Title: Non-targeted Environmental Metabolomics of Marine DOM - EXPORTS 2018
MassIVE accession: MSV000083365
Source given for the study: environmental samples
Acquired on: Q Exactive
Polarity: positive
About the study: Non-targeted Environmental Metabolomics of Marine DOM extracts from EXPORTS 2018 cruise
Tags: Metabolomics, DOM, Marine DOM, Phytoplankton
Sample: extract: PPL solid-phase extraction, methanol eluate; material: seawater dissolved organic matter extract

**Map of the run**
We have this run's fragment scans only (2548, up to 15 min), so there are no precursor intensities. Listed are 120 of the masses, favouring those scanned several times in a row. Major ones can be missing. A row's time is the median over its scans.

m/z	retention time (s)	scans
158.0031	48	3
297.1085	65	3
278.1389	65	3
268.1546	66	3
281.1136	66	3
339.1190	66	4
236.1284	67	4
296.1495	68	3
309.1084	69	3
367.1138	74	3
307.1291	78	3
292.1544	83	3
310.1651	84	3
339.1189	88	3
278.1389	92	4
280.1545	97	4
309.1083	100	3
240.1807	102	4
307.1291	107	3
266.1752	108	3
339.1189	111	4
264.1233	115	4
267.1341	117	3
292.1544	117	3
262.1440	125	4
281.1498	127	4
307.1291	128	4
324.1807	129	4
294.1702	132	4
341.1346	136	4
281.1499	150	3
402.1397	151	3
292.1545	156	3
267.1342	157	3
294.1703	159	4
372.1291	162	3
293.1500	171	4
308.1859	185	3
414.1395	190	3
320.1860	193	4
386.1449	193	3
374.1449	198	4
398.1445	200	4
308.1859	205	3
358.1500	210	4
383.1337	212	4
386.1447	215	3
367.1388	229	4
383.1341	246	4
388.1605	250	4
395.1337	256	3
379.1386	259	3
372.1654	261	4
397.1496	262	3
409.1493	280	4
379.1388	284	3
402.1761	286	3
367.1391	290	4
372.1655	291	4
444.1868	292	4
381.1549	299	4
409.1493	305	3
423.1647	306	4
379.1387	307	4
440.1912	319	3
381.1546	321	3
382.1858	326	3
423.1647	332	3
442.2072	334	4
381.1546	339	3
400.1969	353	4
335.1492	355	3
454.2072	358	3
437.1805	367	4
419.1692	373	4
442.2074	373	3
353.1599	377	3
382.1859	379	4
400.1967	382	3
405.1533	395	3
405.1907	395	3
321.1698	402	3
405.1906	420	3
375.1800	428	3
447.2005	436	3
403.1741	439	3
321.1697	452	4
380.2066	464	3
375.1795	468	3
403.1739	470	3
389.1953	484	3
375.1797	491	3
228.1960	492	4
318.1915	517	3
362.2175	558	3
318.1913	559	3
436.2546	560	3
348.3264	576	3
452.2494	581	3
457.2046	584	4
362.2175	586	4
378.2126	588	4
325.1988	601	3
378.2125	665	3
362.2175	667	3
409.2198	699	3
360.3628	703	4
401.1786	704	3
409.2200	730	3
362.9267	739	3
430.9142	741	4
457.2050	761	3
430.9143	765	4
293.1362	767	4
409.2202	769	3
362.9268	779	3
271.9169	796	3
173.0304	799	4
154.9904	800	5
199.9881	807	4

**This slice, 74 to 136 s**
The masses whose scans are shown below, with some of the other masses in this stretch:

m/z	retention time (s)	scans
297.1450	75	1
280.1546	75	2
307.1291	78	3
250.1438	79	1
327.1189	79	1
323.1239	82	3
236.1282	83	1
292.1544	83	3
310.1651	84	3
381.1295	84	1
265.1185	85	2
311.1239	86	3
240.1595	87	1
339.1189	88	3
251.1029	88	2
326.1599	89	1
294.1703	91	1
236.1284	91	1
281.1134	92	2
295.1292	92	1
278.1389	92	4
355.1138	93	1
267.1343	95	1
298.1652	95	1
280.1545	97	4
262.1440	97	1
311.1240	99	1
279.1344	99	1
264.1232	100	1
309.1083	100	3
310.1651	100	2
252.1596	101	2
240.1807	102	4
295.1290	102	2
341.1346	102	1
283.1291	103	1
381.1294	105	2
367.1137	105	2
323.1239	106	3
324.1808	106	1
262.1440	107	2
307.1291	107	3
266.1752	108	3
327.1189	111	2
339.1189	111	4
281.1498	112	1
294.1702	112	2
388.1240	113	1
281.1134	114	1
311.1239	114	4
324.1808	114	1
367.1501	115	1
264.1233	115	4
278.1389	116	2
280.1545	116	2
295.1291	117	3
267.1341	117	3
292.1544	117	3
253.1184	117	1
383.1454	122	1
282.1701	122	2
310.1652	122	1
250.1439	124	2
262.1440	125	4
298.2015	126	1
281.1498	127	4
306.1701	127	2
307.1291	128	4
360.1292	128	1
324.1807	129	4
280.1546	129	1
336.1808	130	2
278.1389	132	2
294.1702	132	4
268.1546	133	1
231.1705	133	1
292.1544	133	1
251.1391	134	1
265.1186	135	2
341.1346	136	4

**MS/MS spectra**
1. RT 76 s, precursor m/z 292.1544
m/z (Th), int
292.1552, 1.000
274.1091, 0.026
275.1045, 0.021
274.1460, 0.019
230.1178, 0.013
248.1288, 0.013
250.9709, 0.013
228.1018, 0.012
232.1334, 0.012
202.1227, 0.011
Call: Mass differences fit C2H4O2 to 232.1334. Fragment formulas: 248.1288 C14H18NO3+, 232.1334 C14H18NO2+, 230.1178 C14H16NO2+, 228.1018 C14H14NO2+, 202.1227 C13H16NO+. Ion C16H22NO4+, likely [M+H]+ of C16H21NO4; structure open.

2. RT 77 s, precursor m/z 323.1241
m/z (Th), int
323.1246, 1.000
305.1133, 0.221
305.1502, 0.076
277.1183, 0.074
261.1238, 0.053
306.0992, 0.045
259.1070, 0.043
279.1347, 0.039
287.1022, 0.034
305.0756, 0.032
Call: Assigned product ions: 305.1133 C15H17N2O5+, 287.1022 C15H15N2O4+, 279.1347 C14H19N2O4+, 277.1183 C14H17N2O4+, 261.1238 C14H17N2O3+, 259.1070 C14H15N2O3+. The ion is C15H19N2O6+.

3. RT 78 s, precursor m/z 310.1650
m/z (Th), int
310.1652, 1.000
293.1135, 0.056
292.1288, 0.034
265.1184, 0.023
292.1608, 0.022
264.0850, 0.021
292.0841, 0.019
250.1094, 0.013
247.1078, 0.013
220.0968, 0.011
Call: Ion formula probably C16H24NO5+. This ion alone may not settle the call.

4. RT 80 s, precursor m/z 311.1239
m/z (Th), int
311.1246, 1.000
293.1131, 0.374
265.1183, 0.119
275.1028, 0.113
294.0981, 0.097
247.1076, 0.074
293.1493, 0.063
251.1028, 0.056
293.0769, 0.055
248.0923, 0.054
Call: Fragment formulas: 294.0981 C14H16NO6+, 293.1131 C14H17N2O5+, 275.1028 C14H15N2O4+, 265.1183 C13H17N2O4+, 251.1028 C12H15N2O4+, 247.1076 C13H15N2O3+. Ion C14H19N2O6+, likely [M+H]+ of C14H18N2O6; structure open.

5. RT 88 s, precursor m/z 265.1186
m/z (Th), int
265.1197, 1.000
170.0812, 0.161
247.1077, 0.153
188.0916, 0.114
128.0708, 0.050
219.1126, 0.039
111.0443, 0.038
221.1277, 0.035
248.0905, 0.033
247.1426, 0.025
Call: Assigned product ions: 247.1077 C13H15N2O3+, 170.0812 C8H12NO3+. The ion is C13H17N2O4+.

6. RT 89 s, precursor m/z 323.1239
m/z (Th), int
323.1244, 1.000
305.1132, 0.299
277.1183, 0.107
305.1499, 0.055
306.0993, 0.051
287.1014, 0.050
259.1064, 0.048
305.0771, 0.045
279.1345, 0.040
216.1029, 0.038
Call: Fragments: 305.1132 C15H17N2O5+, 279.1345 C14H19N2O4+, 277.1183 C14H17N2O4+, 216.1029 C13H14NO2+. The ion is C15H19N2O6+.

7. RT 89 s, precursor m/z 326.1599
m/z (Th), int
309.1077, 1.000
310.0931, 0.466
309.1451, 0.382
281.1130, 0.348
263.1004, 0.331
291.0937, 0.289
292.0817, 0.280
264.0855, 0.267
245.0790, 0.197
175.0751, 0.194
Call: Formula: undetermined. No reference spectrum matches.

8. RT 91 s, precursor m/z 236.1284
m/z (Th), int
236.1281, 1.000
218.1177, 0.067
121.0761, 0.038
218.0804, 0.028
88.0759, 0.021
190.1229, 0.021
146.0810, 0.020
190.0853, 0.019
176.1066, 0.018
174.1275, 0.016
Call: Fragments: 218.1177 C13H16NO2+, 190.1229 C12H16NO+, 146.0810 C6H12NO3+, 88.0759 C4H10NO+. The ion is C13H18NO3+.

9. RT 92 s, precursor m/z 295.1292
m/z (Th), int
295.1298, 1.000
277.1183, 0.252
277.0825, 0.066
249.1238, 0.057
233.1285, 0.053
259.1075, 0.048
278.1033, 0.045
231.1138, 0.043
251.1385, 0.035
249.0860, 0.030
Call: Fragment formulas: 277.1183 C14H17N2O4+, 259.1075 C14H15N2O3+, 249.1238 C13H17N2O3+, 233.1285 C13H17N2O2+. The ion is C14H19N2O5+.

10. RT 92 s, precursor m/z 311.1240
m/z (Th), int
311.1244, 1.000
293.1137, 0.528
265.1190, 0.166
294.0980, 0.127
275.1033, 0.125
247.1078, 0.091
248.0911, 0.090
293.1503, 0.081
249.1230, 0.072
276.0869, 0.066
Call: Assigned product ions: 294.0980 C14H16NO6+, 293.1137 C14H17N2O5+, 265.1190 C13H17N2O4+. Ion C14H19N2O6+, likely [M+H]+ of C14H18N2O6; structure open.

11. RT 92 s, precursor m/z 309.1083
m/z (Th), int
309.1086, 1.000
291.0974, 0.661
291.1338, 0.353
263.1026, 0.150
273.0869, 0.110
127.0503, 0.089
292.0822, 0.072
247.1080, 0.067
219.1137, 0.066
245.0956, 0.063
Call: Fragments: 291.0974 C14H15N2O5+, 273.0869 C14H13N2O4+, 263.1026 C13H15N2O4+, 127.0503 C5H7N2O2+. The ion is C14H17N2O6+.

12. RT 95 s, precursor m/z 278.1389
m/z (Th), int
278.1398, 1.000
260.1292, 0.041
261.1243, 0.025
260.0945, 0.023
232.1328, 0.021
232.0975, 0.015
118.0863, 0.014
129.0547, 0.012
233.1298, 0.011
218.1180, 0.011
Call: Assigned ions: 260.1292 C15H18NO3+, 232.1328 C14H18NO2+. The ion is C15H20NO4+.

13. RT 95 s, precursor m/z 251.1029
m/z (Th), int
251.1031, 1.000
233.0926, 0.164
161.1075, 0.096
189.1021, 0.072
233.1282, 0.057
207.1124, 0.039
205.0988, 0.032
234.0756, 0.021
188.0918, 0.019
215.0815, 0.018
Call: Peaks explained: 233.0926 C12H13N2O3+, 189.1021 C11H13N2O+, 161.1075 C10H13N2+. The ion is C12H15N2O4+.

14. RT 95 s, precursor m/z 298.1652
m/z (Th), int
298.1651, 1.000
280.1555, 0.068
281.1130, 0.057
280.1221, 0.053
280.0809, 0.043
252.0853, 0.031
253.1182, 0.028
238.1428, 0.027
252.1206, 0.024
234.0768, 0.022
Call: Mass differences fit H2O to 280.1555. The ion is C15H24NO5+. This ion alone may not settle the call.

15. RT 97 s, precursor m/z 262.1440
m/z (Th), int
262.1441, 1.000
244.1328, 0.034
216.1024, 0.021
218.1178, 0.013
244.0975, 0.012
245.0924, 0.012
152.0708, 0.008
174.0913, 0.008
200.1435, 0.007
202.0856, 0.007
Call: Fragment formulas: 244.1328 C15H18NO2+, 216.1024 C13H14NO2+. The ion is C15H20NO3+.

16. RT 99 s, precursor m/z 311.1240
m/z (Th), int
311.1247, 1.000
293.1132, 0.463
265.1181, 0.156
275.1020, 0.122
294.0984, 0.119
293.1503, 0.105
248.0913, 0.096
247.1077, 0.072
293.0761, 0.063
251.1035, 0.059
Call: Fragments: 293.1132 C14H17N2O5+, 275.1020 C14H15N2O4+, 265.1181 C13H17N2O4+. Ion C14H19N2O6+, likely [M+H]+ of C14H18N2O6; structure open.

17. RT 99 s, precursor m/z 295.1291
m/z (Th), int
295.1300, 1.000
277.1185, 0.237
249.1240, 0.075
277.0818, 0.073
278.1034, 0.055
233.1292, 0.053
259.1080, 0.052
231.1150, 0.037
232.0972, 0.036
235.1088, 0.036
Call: Assigned ions: 278.1034 C14H16NO5+, 277.1185 C14H17N2O4+, 259.1080 C14H15N2O3+, 249.1240 C13H17N2O3+, 233.1292 C13H17N2O2+, 232.0972 C13H14NO3+. The ion is C14H19N2O5+.

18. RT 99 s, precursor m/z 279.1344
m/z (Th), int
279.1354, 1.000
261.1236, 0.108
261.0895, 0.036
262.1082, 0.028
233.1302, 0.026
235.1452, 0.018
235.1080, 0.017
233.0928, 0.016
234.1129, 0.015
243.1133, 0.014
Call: Assigned product ions: 262.1082 C14H16NO4+, 261.1236 C14H17N2O3+, 235.1452 C13H19N2O2+. The ion is C14H19N2O4+.

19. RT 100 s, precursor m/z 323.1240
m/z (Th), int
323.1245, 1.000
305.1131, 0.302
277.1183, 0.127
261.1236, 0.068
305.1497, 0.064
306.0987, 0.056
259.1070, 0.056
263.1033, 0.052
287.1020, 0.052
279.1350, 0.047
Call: Fragments: 305.1131 C15H17N2O5+, 277.1183 C14H17N2O4+, 261.1236 C14H17N2O3+. The ion is C15H19N2O6+.

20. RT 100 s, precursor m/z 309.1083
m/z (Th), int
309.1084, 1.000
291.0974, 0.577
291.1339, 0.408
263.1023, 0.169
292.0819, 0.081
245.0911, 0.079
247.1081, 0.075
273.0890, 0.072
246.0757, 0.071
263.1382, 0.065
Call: Fragment formulas: 292.0819 C14H14NO6+, 291.0974 C14H15N2O5+, 263.1023 C13H15N2O4+, 247.1081 C13H15N2O3+, 246.0757 C13H12NO4+. The ion is C14H17N2O6+.

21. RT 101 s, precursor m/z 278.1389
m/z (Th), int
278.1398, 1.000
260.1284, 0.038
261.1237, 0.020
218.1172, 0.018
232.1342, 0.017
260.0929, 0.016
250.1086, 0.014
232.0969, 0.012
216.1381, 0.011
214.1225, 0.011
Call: Assigned product ions: 260.1284 C15H18NO3+, 250.1086 C13H16NO4+, 232.1342 C14H18NO2+, 232.0969 C13H14NO3+, 218.1172 C13H16NO2+, 216.1381 C14H18NO+. The ion is C15H20NO4+.

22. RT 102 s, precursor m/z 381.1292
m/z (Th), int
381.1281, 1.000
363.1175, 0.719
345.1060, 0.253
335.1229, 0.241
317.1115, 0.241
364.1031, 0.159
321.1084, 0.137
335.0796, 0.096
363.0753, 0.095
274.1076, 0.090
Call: Mass differences fit NH3 to 364.1031, H2O to 363.1175, CH2O2 to 335.1229, C2H4O2 to 321.1084. Formula: undetermined. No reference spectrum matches.

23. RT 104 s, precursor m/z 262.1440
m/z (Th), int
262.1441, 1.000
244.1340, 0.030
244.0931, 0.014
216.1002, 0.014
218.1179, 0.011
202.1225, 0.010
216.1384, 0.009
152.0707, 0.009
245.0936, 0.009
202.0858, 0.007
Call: The ion is C15H20NO3+.

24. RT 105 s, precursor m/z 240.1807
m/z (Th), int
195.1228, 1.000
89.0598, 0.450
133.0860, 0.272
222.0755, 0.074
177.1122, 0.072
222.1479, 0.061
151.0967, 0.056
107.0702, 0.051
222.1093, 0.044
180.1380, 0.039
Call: Fragment formulas: 195.1228 C8H19O5+, 177.1122 C8H17O4+, 89.0598 C4H9O2+. Ion C10H26NO5+, likely [M+NH4]+ of C10H22O5; structure open. Likely class: Organooxygen compounds.
Structure candidates for C10H22O5 [M+NH4]+, most likely first: 0.43 3,6,9,12-Tetraoxatetradecan-1-ol, CCOCCOCCOCCOCCO; 0.57 not listed

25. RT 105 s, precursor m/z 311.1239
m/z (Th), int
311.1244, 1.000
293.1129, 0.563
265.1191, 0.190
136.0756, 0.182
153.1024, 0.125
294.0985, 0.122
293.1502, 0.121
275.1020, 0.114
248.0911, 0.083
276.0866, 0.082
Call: Fragments: 293.1129 C14H17N2O5+, 265.1191 C13H17N2O4+, 153.1024 C8H13N2O+, 136.0756 C8H10NO+. Ion C14H19N2O6+, likely [M+H]+ of C14H18N2O6; structure open.

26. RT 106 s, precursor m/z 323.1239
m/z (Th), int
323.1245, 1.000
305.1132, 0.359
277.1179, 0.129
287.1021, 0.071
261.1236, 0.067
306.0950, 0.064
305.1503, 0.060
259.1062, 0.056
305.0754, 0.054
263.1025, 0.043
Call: Assigned product ions: 305.1132 C15H17N2O5+, 287.1021 C15H15N2O4+, 277.1179 C14H17N2O4+, 263.1025 C13H15N2O4+, 261.1236 C14H17N2O3+. The ion is C15H19N2O6+.

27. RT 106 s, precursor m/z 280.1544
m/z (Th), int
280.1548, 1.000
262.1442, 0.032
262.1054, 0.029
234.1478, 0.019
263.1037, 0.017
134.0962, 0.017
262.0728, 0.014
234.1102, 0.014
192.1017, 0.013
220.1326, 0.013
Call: Peaks explained: 262.1442 C15H20NO3+, 192.1017 C11H14NO2+, 134.0962 C9H12N+. The ion is C15H22NO4+.

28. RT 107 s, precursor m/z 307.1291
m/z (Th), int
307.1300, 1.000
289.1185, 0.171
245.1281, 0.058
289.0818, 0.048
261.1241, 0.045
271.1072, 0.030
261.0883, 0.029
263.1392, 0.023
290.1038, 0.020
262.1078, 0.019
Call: Peaks explained: 289.1185 C15H17N2O4+, 245.1281 C14H17N2O2+. The ion is C15H19N2O5+.

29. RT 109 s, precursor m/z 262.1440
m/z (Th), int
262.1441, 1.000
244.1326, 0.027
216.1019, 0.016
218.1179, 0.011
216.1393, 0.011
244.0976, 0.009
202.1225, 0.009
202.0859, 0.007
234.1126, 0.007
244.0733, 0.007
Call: Peaks explained: 244.1326 C15H18NO2+, 218.1179 C13H16NO2+, 216.1019 C13H14NO2+. The ion is C15H20NO3+.

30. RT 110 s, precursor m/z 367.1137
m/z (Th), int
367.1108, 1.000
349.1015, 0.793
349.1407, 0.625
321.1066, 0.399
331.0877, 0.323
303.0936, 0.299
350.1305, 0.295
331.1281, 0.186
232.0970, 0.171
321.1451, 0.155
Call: Formula: undetermined. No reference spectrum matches.

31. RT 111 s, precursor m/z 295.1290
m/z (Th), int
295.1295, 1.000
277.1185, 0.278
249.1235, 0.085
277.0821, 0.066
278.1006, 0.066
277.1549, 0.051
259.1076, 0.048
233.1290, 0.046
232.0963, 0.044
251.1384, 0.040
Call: Peaks explained: 277.1185 C14H17N2O4+, 259.1076 C14H15N2O3+, 249.1235 C13H17N2O3+. The ion is C14H19N2O5+.

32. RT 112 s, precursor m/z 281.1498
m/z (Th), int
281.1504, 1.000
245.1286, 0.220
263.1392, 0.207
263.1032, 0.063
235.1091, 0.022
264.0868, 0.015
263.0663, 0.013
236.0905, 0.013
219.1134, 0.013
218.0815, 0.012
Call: Assigned product ions: 263.1392 C14H19N2O3+, 245.1286 C14H17N2O2+, 219.1134 C12H15N2O2+. The ion is C14H21N2O4+.
Structure candidates for C14H20N2O4 [M+H]+, most likely first: 0.16 NCCCC(NC(Cc1ccccc1)C(=O)O)C(=O)O; 0.09 2,5-bis(propylamino)terephthalic acid, CCCNc1cc(C(=O)O)c(NCCC)cc1C(=O)O; 0.75 not listed

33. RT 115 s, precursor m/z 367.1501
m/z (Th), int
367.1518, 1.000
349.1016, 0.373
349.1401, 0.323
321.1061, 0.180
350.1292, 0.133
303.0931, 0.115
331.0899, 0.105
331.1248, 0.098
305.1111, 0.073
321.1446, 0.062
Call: Mass differences fit H2O to 349.1401, CH2O2 to 321.1446. Formula: undetermined. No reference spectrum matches.

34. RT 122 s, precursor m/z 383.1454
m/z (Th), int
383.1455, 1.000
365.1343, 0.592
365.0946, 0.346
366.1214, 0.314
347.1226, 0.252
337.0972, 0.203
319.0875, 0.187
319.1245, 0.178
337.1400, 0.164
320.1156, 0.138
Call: Mass differences fit H2O to 365.1343, CH2O2 to 337.1400. Fragments: 365.1343 C17H21N2O7+, 337.1400 C16H21N2O6+. Ion formula probably C17H23N2O8+.

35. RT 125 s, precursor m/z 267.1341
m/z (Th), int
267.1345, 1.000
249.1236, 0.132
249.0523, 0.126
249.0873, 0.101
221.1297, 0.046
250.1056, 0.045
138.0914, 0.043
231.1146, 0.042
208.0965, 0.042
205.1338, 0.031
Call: Mass differences fit H2O to 249.1236, CH2O2 to 221.1297, C5H7NO3 to 138.0914. The ion is C13H19N2O4+. This scan alone may not settle the call.

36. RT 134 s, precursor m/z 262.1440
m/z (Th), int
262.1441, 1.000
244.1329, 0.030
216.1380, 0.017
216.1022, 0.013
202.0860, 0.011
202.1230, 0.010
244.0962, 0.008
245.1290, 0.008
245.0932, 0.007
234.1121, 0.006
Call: Fragment formulas: 244.1329 C15H18NO2+, 234.1121 C13H16NO3+, 216.1380 C14H18NO+, 216.1022 C13H14NO2+, 202.1230 C13H16NO+, 202.0860 C12H12NO2+. The ion is C15H20NO3+.

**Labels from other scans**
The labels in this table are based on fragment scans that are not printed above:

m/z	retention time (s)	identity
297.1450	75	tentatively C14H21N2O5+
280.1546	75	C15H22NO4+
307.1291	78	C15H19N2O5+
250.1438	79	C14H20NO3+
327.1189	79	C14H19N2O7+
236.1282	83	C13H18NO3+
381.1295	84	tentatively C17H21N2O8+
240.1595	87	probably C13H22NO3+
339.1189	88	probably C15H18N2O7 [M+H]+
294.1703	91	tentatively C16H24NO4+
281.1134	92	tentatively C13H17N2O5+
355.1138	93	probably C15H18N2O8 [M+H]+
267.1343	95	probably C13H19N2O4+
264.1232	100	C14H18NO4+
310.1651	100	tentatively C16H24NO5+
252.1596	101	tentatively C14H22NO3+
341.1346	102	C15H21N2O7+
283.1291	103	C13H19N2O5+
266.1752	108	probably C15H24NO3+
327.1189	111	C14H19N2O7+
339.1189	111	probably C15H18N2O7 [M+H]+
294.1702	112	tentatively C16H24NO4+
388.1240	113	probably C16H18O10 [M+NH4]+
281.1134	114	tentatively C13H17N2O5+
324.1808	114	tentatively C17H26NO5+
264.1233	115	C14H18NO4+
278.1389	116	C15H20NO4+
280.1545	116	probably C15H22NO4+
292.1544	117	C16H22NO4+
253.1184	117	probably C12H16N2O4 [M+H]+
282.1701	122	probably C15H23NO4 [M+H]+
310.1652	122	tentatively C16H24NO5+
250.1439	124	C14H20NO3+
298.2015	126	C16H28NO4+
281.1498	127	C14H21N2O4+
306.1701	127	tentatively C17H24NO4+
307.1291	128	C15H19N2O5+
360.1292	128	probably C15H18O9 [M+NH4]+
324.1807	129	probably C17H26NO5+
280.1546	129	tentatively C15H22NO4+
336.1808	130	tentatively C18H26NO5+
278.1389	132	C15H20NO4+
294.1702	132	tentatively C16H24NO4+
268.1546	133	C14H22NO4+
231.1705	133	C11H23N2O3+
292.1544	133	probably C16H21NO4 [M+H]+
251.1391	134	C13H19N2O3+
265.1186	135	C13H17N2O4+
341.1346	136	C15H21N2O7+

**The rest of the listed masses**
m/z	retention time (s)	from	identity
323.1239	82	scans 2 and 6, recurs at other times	C15H19N2O6+ (perhaps background, or a peak's tail)
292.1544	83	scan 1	probably C16H21NO4 [M+H]+
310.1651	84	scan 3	tentatively C16H24NO5+
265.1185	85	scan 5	C13H17N2O4+
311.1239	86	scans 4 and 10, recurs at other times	probably C14H18N2O6 [M+H]+ (perhaps background, or a peak's tail)
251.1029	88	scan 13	C12H15N2O4+
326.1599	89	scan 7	unknown
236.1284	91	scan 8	C13H18NO3+
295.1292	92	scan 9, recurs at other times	C14H19N2O5+ (perhaps background, or a peak's tail)
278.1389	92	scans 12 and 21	C15H20NO4+
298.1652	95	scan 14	probably C15H24NO5+
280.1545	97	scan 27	C15H22NO4+
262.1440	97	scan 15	C15H20NO3+
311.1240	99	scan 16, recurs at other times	probably C14H18N2O6 [M+H]+ (perhaps background, or a peak's tail)
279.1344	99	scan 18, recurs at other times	C14H19N2O4+ (perhaps background, or a peak's tail)
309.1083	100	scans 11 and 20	C14H17N2O6+
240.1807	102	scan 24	probably C10H22O5 [M+NH4]+
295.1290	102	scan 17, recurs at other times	C14H19N2O5+ (perhaps background, or a peak's tail)
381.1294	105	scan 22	unknown
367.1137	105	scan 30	unknown
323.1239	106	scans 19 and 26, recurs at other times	C15H19N2O6+ (perhaps background, or a peak's tail)
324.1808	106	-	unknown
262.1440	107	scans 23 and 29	C15H20NO3+
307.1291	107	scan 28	C15H19N2O5+
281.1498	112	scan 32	C14H21N2O4+
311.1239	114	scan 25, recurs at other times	probably C14H18N2O6 [M+H]+ (perhaps background, or a peak's tail)
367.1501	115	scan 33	unknown
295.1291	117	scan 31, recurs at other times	C14H19N2O5+ (perhaps background, or a peak's tail)
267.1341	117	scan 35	probably C13H19N2O4+
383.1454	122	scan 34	tentatively C17H23N2O8+
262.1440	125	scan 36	C15H20NO3+